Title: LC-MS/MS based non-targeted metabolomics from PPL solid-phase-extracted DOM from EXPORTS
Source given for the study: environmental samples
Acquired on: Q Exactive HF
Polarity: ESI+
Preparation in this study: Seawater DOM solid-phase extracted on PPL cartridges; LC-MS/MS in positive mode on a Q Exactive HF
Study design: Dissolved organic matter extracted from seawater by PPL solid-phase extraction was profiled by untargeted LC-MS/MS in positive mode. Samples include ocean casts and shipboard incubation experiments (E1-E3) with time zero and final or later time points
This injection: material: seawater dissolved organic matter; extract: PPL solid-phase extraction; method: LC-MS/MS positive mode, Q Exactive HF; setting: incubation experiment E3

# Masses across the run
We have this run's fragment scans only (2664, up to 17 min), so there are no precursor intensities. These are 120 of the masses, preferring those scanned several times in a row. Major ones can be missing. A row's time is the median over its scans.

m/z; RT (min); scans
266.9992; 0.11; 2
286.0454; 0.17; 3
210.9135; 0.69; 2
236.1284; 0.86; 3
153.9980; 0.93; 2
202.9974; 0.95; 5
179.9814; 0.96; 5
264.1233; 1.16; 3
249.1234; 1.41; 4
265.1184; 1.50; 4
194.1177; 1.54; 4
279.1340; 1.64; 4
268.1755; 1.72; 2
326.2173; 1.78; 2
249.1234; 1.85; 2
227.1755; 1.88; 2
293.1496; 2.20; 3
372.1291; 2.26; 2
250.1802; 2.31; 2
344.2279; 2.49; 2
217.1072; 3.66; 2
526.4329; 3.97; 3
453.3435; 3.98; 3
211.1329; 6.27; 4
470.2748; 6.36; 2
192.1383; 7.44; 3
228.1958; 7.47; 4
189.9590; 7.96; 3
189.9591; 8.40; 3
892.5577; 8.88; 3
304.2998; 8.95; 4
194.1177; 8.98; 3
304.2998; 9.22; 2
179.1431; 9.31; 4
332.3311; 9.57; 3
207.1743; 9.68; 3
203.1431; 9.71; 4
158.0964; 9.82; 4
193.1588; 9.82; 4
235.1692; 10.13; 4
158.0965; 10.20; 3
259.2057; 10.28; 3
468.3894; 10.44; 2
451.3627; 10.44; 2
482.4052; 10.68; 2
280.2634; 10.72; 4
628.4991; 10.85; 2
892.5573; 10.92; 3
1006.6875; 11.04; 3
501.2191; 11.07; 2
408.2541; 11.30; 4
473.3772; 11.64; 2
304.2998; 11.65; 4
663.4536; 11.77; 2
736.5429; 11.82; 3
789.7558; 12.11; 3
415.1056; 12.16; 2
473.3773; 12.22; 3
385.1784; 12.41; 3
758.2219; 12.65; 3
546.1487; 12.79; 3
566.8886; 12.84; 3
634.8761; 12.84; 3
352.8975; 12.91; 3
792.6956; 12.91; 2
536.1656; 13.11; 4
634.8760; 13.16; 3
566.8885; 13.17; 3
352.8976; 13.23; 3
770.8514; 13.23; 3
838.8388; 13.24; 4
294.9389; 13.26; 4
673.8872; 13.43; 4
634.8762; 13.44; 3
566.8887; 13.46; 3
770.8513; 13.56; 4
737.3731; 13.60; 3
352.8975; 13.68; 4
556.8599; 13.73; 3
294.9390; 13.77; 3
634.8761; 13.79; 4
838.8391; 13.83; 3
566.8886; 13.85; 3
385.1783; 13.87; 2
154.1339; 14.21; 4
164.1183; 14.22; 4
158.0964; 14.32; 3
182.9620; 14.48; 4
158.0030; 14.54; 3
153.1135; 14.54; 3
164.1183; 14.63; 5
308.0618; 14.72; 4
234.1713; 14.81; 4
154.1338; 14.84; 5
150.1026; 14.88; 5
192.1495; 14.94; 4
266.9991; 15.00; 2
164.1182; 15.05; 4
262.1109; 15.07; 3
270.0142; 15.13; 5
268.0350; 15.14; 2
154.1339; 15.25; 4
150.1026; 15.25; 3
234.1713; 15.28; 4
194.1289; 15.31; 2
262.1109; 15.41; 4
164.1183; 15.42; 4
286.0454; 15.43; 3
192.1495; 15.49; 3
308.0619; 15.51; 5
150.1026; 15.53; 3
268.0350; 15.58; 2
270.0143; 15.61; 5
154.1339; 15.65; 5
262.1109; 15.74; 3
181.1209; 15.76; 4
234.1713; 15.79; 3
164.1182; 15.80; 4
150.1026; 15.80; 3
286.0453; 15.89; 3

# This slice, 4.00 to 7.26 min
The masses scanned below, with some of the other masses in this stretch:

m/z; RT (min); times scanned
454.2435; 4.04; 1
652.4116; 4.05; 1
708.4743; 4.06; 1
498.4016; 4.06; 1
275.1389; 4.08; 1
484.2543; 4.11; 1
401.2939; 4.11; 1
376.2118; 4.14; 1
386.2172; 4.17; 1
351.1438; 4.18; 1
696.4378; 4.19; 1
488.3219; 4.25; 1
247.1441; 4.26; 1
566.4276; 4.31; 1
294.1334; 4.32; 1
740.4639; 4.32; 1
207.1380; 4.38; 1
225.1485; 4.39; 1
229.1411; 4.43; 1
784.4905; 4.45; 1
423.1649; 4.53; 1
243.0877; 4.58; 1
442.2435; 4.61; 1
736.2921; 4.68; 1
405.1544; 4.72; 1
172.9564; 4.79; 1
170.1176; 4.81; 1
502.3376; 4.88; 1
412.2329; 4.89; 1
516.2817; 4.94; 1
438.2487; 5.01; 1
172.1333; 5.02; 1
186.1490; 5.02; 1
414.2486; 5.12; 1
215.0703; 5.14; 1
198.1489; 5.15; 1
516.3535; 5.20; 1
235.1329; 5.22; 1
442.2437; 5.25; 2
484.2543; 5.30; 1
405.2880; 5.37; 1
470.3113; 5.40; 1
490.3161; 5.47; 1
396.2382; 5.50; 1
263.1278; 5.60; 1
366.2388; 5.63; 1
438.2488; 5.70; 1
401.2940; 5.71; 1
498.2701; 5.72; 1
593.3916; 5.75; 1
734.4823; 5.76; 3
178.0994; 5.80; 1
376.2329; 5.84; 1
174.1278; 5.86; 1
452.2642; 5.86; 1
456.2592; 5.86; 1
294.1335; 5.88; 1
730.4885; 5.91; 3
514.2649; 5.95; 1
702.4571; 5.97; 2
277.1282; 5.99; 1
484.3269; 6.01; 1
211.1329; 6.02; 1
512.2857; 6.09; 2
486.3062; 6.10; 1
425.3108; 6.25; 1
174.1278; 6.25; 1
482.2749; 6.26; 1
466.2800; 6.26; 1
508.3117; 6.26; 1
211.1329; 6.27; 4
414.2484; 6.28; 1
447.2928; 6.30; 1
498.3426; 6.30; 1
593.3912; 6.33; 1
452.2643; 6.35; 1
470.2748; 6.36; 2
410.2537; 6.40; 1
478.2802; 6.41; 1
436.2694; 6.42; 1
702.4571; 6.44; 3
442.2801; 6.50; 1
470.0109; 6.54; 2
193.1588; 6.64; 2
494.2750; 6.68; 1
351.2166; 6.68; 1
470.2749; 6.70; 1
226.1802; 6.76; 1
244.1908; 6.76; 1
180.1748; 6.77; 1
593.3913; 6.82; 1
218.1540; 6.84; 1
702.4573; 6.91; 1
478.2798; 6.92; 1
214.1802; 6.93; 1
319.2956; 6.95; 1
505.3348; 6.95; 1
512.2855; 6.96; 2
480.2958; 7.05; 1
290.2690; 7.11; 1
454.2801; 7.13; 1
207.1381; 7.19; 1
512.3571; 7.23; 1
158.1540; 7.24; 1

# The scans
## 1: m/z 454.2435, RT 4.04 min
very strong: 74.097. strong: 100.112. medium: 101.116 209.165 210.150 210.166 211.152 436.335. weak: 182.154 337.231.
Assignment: Fragments with one fitting formula: 100.112 C6H14N+, 74.097 C4H12N+.

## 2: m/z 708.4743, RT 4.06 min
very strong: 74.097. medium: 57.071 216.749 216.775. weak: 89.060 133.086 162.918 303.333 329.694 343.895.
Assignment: Fragments with one fitting formula: 133.086 C6H13O3+, 89.060 C4H9O2+, 74.097 C4H12N+.

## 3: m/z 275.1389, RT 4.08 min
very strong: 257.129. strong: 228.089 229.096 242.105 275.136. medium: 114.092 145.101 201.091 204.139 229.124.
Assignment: Likely formula C15H18N2O3 ([M+H]+, ion C15H19N2O3+). Estimated probability 0.85.
Assigned peaks:
  257.129: C15H17N2O2+
  242.105: C14H14N2O2+•
  228.089: C13H12N2O2+•
  204.139: C13H18NO+
  201.091: C13H13O2+
  145.101: C11H13+
  114.092: C6H12NO+

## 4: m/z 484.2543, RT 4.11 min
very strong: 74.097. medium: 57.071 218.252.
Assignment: Fragments with one fitting formula: 74.097 C4H12N+. Ranked ion formulas (unconfirmed): C24H38NO9+ 0.25.

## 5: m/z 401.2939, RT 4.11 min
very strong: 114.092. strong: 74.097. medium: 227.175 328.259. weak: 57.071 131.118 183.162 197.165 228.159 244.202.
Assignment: Fragments with one fitting formula: 131.118 C6H15N2O+, 114.092 C6H12NO+, 74.097 C4H12N+.

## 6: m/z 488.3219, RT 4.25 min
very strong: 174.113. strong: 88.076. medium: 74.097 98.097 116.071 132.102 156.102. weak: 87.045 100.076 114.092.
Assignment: Tentative composition C25H46NO8+. Estimated probability 0.78.
Assigned peaks:
  174.113: C8H16NO3+
  156.102: C8H14NO2+
  132.102: C6H14NO2+
  116.071: C5H10NO2+
  114.092: C6H12NO+
  100.076: C5H10NO+
  98.097: C6H12N+
  88.076: C4H10NO+
  87.045: C4H7O2+
  74.097: C4H12N+

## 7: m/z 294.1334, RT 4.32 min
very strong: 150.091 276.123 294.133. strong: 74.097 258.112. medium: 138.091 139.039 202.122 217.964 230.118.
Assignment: Likely formula C15H19NO5 ([M+H]+, ion C15H20NO5+). Estimated probability 0.81.
Assigned peaks:
  294.133: C15H20NO5+ (precursor)
  276.123: C15H18NO4+
  258.112: C15H16NO3+
  230.118: C14H16NO2+
  202.122: C13H16NO+
  150.091: C9H12NO+
  139.039: C7H7O3+
  138.091: C8H12NO+
  74.097: C4H12N+

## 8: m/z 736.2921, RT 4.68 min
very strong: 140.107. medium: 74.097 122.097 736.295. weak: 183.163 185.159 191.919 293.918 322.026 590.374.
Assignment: Fragments with one fitting formula: 140.107 C8H14NO+, 122.097 C8H12N+, 74.097 C4H12N+.

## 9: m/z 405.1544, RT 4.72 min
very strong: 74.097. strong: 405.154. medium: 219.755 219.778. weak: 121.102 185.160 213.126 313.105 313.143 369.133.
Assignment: Composition C21H25O8+; not identified further. This scan alone may not settle the call. Much of the strong signal is not assigned to this ion.

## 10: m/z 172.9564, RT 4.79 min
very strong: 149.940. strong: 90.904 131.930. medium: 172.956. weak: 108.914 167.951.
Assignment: Reads as inorganic or metal-containing ion. Estimated probability 0.80.

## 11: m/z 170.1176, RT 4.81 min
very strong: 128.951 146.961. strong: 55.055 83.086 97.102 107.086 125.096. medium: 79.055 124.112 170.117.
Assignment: Composition C9H16NO2+; not identified further. May be an in-source fragment. Estimated probability 0.99.
Assigned peaks:
  170.117: C9H16NO2+ (precursor)
  125.096: C8H13O+
  124.112: C8H14N+
  107.086: C8H11+
  97.102: C7H13+
  83.086: C6H11+
  79.055: C6H7+
  55.055: C4H7+

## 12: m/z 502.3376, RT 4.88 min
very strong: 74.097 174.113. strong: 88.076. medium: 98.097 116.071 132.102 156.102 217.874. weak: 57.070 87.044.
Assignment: Ranked ion formulas (unconfirmed): C26H48NO8+ 0.71. If C26H48NO8+: peaks explained: 174.113 C8H16NO3+, 156.102 C8H14NO2+, 87.044 C4H7O2+, 57.070 C4H9+.

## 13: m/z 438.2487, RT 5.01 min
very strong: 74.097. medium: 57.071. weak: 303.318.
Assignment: Tentative composition C23H36NO7+. Estimated probability 0.60.
Assigned peaks:
  74.097: C4H12N+
  57.071: C4H9+

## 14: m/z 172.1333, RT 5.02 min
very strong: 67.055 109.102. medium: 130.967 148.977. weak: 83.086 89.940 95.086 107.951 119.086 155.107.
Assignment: Likely formula C9H14O2 ([M+NH4]+, ion C9H18NO2+). Estimated probability 0.89.
Assigned peaks:
  155.107: C9H15O2+
  119.086: C9H11+
  109.102: C8H13+
  95.086: C7H11+
  83.086: C6H11+
  67.055: C5H7+

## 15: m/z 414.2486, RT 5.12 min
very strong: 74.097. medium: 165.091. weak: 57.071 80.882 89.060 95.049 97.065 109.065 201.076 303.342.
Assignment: Composition C21H36NO7+; not identified further. This scan alone may not settle the call. Estimated probability 0.93.
Assigned peaks:
  201.076: C9H13O5+
  165.091: C10H13O2+
  97.065: C6H9O+
  95.049: C6H7O+
  74.097: C4H12N+
  57.071: C4H9+

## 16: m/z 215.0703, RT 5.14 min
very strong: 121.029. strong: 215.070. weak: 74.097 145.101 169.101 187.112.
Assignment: Tentatively Phenyl salicylate, O=C(Oc1ccccc1)c1ccccc1O (C13H10O3, [M+H]+). This scan alone may not settle the call. Estimated probability 0.57.
Assigned peaks:
  215.070: C13H11O3+ (precursor)
  121.029: C7H5O2+
Chance of each structure for C13H10O3 [M+H]+:
  57% Phenyl salicylate, O=C(Oc1ccccc1)c1ccccc1O
  9% 4,4'-Dihydroxybenzophenone, O=C(c1ccc(O)cc1)c1ccc(O)cc1
  3% 2,2'-Dihydroxybenzophenone, O=C(c1ccccc1O)c1ccccc1O
  31% not listed

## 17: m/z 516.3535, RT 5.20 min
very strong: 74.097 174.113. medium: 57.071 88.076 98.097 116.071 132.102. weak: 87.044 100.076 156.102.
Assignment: Ranked ion formulas (unconfirmed): C27H50NO8+ 0.75. If C27H50NO8+: peaks explained: 174.113 C8H16NO3+, 156.102 C8H14NO2+, 132.102 C6H14NO2+, 116.071 C5H10NO2+, 100.076 C5H10NO+, 98.097 C6H12N+, 88.076 C4H10NO+, 87.044 C4H7O2+, 74.097 C4H12N+, 57.071 C4H9+.

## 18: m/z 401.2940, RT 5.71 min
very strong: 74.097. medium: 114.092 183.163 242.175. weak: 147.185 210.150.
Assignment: Fragments with one fitting formula: 114.092 C6H12NO+, 74.097 C4H12N+.

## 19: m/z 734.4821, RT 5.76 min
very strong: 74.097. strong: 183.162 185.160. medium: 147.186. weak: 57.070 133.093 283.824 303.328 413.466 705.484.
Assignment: Fragments with one fitting formula: 74.097 C4H12N+, 57.070 C4H9+.

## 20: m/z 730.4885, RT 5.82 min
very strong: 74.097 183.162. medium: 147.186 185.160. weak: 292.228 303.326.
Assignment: Ranked ion formulas (unconfirmed): C42H68NO9+ 0.53. If right, neutral C42H67NO9, [M+H]+. If C42H68NO9+: fragment formulas: 292.228 C18H30NO2+, 74.097 C4H12N+.

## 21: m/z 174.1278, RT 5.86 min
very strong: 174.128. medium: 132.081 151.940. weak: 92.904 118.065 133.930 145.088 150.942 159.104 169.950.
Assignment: [M+H]+ of C12H15N, probably 2,2,4-Trimethyl-1,2-dihydroquinoline, CC1=CC(C)(C)Nc2ccccc21. Estimated probability 0.81. Class: Quinolines and derivatives.
Assigned peaks:
  174.128: C12H16N+ (precursor)
  159.104: C11H13N+•
  145.088: C10H11N+•
  132.081: C9H10N+
  118.065: C8H8N+
Chance of each structure for C12H15N [M+H]+:
  81% 2,2,4-Trimethyl-1,2-dihydroquinoline, CC1=CC(C)(C)Nc2ccccc21
  19% not listed

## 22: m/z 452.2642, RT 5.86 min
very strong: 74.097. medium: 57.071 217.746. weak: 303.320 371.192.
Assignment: Fragments with one fitting formula: 74.097 C4H12N+. Ranked ion formulas (unconfirmed): C24H38NO7+ 0.12.

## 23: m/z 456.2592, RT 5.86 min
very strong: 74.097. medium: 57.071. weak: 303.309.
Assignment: Fragments with one fitting formula: 74.097 C4H12N+. Ranked ion formulas (unconfirmed): C23H38NO8+ 0.41.

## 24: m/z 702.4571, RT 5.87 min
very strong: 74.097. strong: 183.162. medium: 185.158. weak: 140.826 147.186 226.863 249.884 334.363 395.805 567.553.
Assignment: Fragments with one fitting formula: 74.097 C4H12N+. Ranked ion formulas (unconfirmed): C40H64NO9+ 0.38.

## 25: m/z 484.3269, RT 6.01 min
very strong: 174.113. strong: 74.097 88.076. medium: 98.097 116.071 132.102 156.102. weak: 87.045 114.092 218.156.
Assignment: Tentative composition C26H46NO7+. Estimated probability 0.85. Class: Organooxygen compounds.
Assigned peaks:
  174.113: C8H16NO3+
  156.102: C8H14NO2+
  132.102: C6H14NO2+
  116.071: C5H10NO2+
  114.092: C6H12NO+
  98.097: C6H12N+
  88.076: C4H10NO+
  87.045: C4H7O2+
  74.097: C4H12N+

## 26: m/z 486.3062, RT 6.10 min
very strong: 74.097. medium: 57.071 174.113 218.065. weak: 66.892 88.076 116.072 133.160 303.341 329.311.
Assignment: Ranked ion formulas (unconfirmed): C25H44NO8+ 0.51. If C25H44NO8+: assigned product ions: 174.113 C8H16NO3+, 57.071 C4H9+.

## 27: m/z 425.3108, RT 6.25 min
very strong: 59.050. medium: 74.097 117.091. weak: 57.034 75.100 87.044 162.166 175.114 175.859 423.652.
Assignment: [M+H]+ of C21H44O8; a weak lead is CC(O)COCC(C)OCC(C)OCC(C)OCC(C)OCC(C)OCC(C)O or something close to it. Estimated probability 0.52. Class: Organooxygen compounds.
Assigned peaks:
  117.091: C6H13O2+
  59.050: C3H7O+
  57.034: C3H5O+

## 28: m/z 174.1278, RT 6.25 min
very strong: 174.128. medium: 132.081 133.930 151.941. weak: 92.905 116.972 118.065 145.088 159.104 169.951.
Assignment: Composition C12H16N+; not identified further.

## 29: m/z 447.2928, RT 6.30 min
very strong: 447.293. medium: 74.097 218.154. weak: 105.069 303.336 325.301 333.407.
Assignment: Comes out with scan 27, and together they fit one molecule, C21H44O8, as [M+H]+ there and [M+Na]+ here. That would make the ion C21H44NaO8+.

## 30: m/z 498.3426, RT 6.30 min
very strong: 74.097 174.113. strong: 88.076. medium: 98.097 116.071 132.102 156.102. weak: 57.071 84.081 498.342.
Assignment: Ranked ion formulas (unconfirmed): C27H48NO7+ 0.89. If C27H48NO7+: peaks explained: 174.113 C8H16NO3+, 156.102 C8H14NO2+, 132.102 C6H14NO2+, 116.071 C5H10NO2+, 98.097 C6H12N+, 88.076 C4H10NO+, 84.081 C5H10N+, 74.097 C4H12N+, 57.071 C4H9+.

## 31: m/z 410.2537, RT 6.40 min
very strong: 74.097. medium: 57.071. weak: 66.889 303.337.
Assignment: Tentative composition C22H36NO6+. Estimated probability 0.58.
Assigned peaks:
  74.097: C4H12N+
  57.071: C4H9+
Chance of each structure for C22H35NO6 [M+H]+:
  25% CCCCNC(=O)C1OC2OC3(CCCCC3)OC2C2OC3(CCCCC3)OC12
  75% not listed

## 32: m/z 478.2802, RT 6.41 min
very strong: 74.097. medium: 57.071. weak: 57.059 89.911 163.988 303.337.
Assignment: Fragments with one fitting formula: 74.097 C4H12N+. Ranked ion formulas (unconfirmed): C26H40NO7+ 0.31.

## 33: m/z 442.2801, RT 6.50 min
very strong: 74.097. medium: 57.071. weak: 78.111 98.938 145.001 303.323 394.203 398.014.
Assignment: Tentative composition C23H40NO7+. Estimated probability 0.83.
Assigned peaks:
  74.097: C4H12N+
  57.071: C4H9+

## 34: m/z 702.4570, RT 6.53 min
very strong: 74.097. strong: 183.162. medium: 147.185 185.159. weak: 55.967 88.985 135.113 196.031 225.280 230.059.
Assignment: Fragments with one fitting formula: 135.113 C5H15N2O2+, 74.097 C4H12N+.

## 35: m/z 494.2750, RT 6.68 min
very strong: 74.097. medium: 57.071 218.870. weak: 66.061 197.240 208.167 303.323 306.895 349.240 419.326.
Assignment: Tentative composition C26H40NO8+. This scan alone may not settle the call. Estimated probability 0.87.
Assigned peaks:
  74.097: C4H12N+
  57.071: C4H9+

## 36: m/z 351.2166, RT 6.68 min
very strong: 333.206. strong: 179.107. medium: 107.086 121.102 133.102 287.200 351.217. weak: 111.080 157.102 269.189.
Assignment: Likely formula C20H30O5 ([M+H]+, ion C20H31O5+).

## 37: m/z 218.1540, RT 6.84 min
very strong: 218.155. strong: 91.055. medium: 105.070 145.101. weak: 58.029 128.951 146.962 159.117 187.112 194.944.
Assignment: Likely formula C14H19NO ([M+H]+, ion C14H20NO+). Estimated probability 0.74.
Assigned peaks:
  218.155: C14H20NO+ (precursor)
  187.112: C13H15O+
  159.117: C12H15+
  145.101: C11H13+
  105.070: C8H9+
  91.055: C7H7+
  58.029: C2H4NO+

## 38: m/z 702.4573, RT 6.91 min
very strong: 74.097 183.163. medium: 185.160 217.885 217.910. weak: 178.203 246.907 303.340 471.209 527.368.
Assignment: Fragments with one fitting formula: 74.097 C4H12N+. Ranked ion formulas (unconfirmed): C40H64NO9+ 0.24.

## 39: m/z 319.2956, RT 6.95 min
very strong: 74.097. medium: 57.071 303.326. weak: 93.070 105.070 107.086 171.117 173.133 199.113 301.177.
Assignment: Fragments with one fitting formula: 107.086 C8H11+, 105.070 C8H9+, 93.070 C7H9+, 74.097 C4H12N+. Ranked ion formulas (unconfirmed): C17H39N2O3+ 0.27.

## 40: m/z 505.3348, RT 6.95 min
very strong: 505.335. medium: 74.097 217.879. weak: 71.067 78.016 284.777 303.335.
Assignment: Composition C24H50NaO9+; not identified further. Another ion of the same compound would help confirm this.

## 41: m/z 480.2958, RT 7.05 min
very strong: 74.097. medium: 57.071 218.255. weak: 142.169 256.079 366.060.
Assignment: Fragments with one fitting formula: 74.097 C4H12N+. Ranked ion formulas (unconfirmed): C26H42NO7+ 0.14.

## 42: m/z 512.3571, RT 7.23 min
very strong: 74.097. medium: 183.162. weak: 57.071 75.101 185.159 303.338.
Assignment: Fragments with one fitting formula: 74.097 C4H12N+. Ranked ion formulas (unconfirmed): C28H50NO7+ 0.15.

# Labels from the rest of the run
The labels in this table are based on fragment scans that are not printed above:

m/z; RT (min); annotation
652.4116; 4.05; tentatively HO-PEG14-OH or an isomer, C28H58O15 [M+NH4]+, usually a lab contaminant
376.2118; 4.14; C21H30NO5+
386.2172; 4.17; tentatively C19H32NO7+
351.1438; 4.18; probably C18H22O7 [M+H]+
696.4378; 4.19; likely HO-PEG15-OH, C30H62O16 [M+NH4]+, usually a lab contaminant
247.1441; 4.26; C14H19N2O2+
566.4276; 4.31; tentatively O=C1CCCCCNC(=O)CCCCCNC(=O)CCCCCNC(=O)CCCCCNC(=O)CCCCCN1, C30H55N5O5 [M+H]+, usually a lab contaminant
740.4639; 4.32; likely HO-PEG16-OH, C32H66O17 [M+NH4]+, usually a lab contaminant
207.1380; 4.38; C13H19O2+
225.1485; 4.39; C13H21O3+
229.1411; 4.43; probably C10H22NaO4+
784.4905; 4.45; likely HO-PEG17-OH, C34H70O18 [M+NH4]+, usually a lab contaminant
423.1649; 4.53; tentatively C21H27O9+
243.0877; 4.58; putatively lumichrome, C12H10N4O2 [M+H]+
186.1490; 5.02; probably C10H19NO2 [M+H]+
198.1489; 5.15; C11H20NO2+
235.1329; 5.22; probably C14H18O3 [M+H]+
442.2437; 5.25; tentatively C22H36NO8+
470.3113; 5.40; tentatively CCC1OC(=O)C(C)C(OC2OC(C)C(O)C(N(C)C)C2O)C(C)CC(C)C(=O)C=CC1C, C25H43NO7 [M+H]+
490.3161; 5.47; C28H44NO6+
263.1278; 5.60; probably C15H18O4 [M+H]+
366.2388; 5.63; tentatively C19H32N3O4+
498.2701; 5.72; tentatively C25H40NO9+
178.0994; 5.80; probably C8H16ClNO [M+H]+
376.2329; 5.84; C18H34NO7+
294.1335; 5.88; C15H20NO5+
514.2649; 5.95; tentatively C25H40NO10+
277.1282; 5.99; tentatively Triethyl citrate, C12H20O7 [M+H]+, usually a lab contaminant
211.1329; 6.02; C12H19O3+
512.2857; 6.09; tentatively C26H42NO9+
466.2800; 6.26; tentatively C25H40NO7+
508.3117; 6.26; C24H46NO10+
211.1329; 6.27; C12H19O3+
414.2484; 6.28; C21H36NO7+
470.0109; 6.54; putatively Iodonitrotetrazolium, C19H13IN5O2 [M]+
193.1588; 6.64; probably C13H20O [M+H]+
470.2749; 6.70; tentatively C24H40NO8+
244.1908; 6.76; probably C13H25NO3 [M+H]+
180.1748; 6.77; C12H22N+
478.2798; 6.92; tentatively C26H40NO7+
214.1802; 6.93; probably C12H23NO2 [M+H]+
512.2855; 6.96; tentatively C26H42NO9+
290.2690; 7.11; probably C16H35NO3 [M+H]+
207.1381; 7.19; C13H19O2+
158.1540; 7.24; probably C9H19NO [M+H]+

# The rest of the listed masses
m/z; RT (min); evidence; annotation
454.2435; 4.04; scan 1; unlabelled
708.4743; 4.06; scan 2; unlabelled
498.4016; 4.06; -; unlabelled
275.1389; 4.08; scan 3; probably C15H18N2O3 [M+H]+
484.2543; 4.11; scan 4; unlabelled
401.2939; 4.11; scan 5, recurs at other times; unlabelled (perhaps background, or a peak's tail)
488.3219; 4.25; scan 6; tentatively C25H46NO8+
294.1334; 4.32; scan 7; probably C15H19NO5 [M+H]+
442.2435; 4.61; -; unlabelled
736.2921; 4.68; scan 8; unlabelled
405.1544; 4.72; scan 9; probably C21H25O8+ (the spectrum may be mixed)
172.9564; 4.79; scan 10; probably an inorganic or metal-containing ion
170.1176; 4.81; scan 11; C9H16NO2+
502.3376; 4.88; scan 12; unlabelled
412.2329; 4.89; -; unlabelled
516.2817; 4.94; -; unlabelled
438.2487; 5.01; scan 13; tentatively C23H36NO7+
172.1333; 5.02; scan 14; probably C9H14O2 [M+NH4]+
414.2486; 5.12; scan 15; probably C21H36NO7+
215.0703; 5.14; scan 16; tentatively Phenyl salicylate, C13H10O3 [M+H]+, usually a lab contaminant
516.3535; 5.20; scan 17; unlabelled
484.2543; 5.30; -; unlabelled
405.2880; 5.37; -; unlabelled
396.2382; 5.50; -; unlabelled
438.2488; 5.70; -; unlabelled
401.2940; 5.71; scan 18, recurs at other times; unlabelled (perhaps background, or a peak's tail)
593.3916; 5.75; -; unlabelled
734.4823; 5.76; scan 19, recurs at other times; unlabelled (perhaps background, or a peak's tail)
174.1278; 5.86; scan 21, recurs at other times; likely 2,2,4-Trimethyl-1,2-dihydroquinoline, C12H15N [M+H]+, usually a lab contaminant (perhaps background, or a peak's tail)
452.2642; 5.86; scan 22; unlabelled
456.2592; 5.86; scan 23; unlabelled
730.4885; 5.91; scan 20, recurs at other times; unlabelled (perhaps background, or a peak's tail)
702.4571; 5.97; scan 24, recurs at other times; unlabelled (perhaps background, or a peak's tail)
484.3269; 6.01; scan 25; tentatively C26H46NO7+
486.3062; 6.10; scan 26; unlabelled
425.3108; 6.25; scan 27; tentatively CC(O)COCC(C)OCC(C)OCC(C)OCC(C)OCC(C)OCC(C)O or an isomer, C21H44O8 [M+H]+, usually a lab contaminant
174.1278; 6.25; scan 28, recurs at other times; probably C12H16N+ (perhaps background, or a peak's tail)
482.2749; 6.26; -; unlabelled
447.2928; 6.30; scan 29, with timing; probably [M+Na]+ of the molecule that gives 425.3108 (tentatively CC(O)COCC(C)OCC(C)OCC(C)OCC(C)OCC(C)OCC(C)O or an isomer), usually a lab contaminant
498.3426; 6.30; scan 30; unlabelled
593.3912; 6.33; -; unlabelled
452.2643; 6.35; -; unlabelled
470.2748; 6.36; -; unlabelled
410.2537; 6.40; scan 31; tentatively C22H36NO6+
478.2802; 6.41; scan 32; unlabelled
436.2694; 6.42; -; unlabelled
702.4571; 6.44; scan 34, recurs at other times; unlabelled (perhaps background, or a peak's tail)
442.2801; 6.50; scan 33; tentatively C23H40NO7+
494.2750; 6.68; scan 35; tentatively C26H40NO8+
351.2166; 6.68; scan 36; probably C20H30O5 [M+H]+
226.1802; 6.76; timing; probably [M+H-H2O]+ of the molecule that gives 244.1908 (C13H25NO3)
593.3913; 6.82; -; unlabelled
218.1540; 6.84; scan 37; probably C14H19NO [M+H]+
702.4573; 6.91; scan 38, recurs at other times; unlabelled (perhaps background, or a peak's tail)
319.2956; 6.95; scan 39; unlabelled
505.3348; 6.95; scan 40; probably C24H50NaO9+
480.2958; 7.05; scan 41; unlabelled
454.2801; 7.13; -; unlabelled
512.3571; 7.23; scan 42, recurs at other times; unlabelled (perhaps background, or a peak's tail)

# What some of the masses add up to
- At 6.25 min, 2 masses probably come from one molecule, tentatively CC(O)COCC(C)OCC(C)OCC(C)OCC(C)OCC(C)OCC(C)O or an isomer (C21H44O8), usually a lab contaminant: 425.3108 [M+H]+ and 447.2928 [M+Na]+.
- At 6.76 min, 2 masses probably come from one molecule, C13H25NO3: 244.1908 [M+H]+ and 226.1802 [M+H-H2O]+.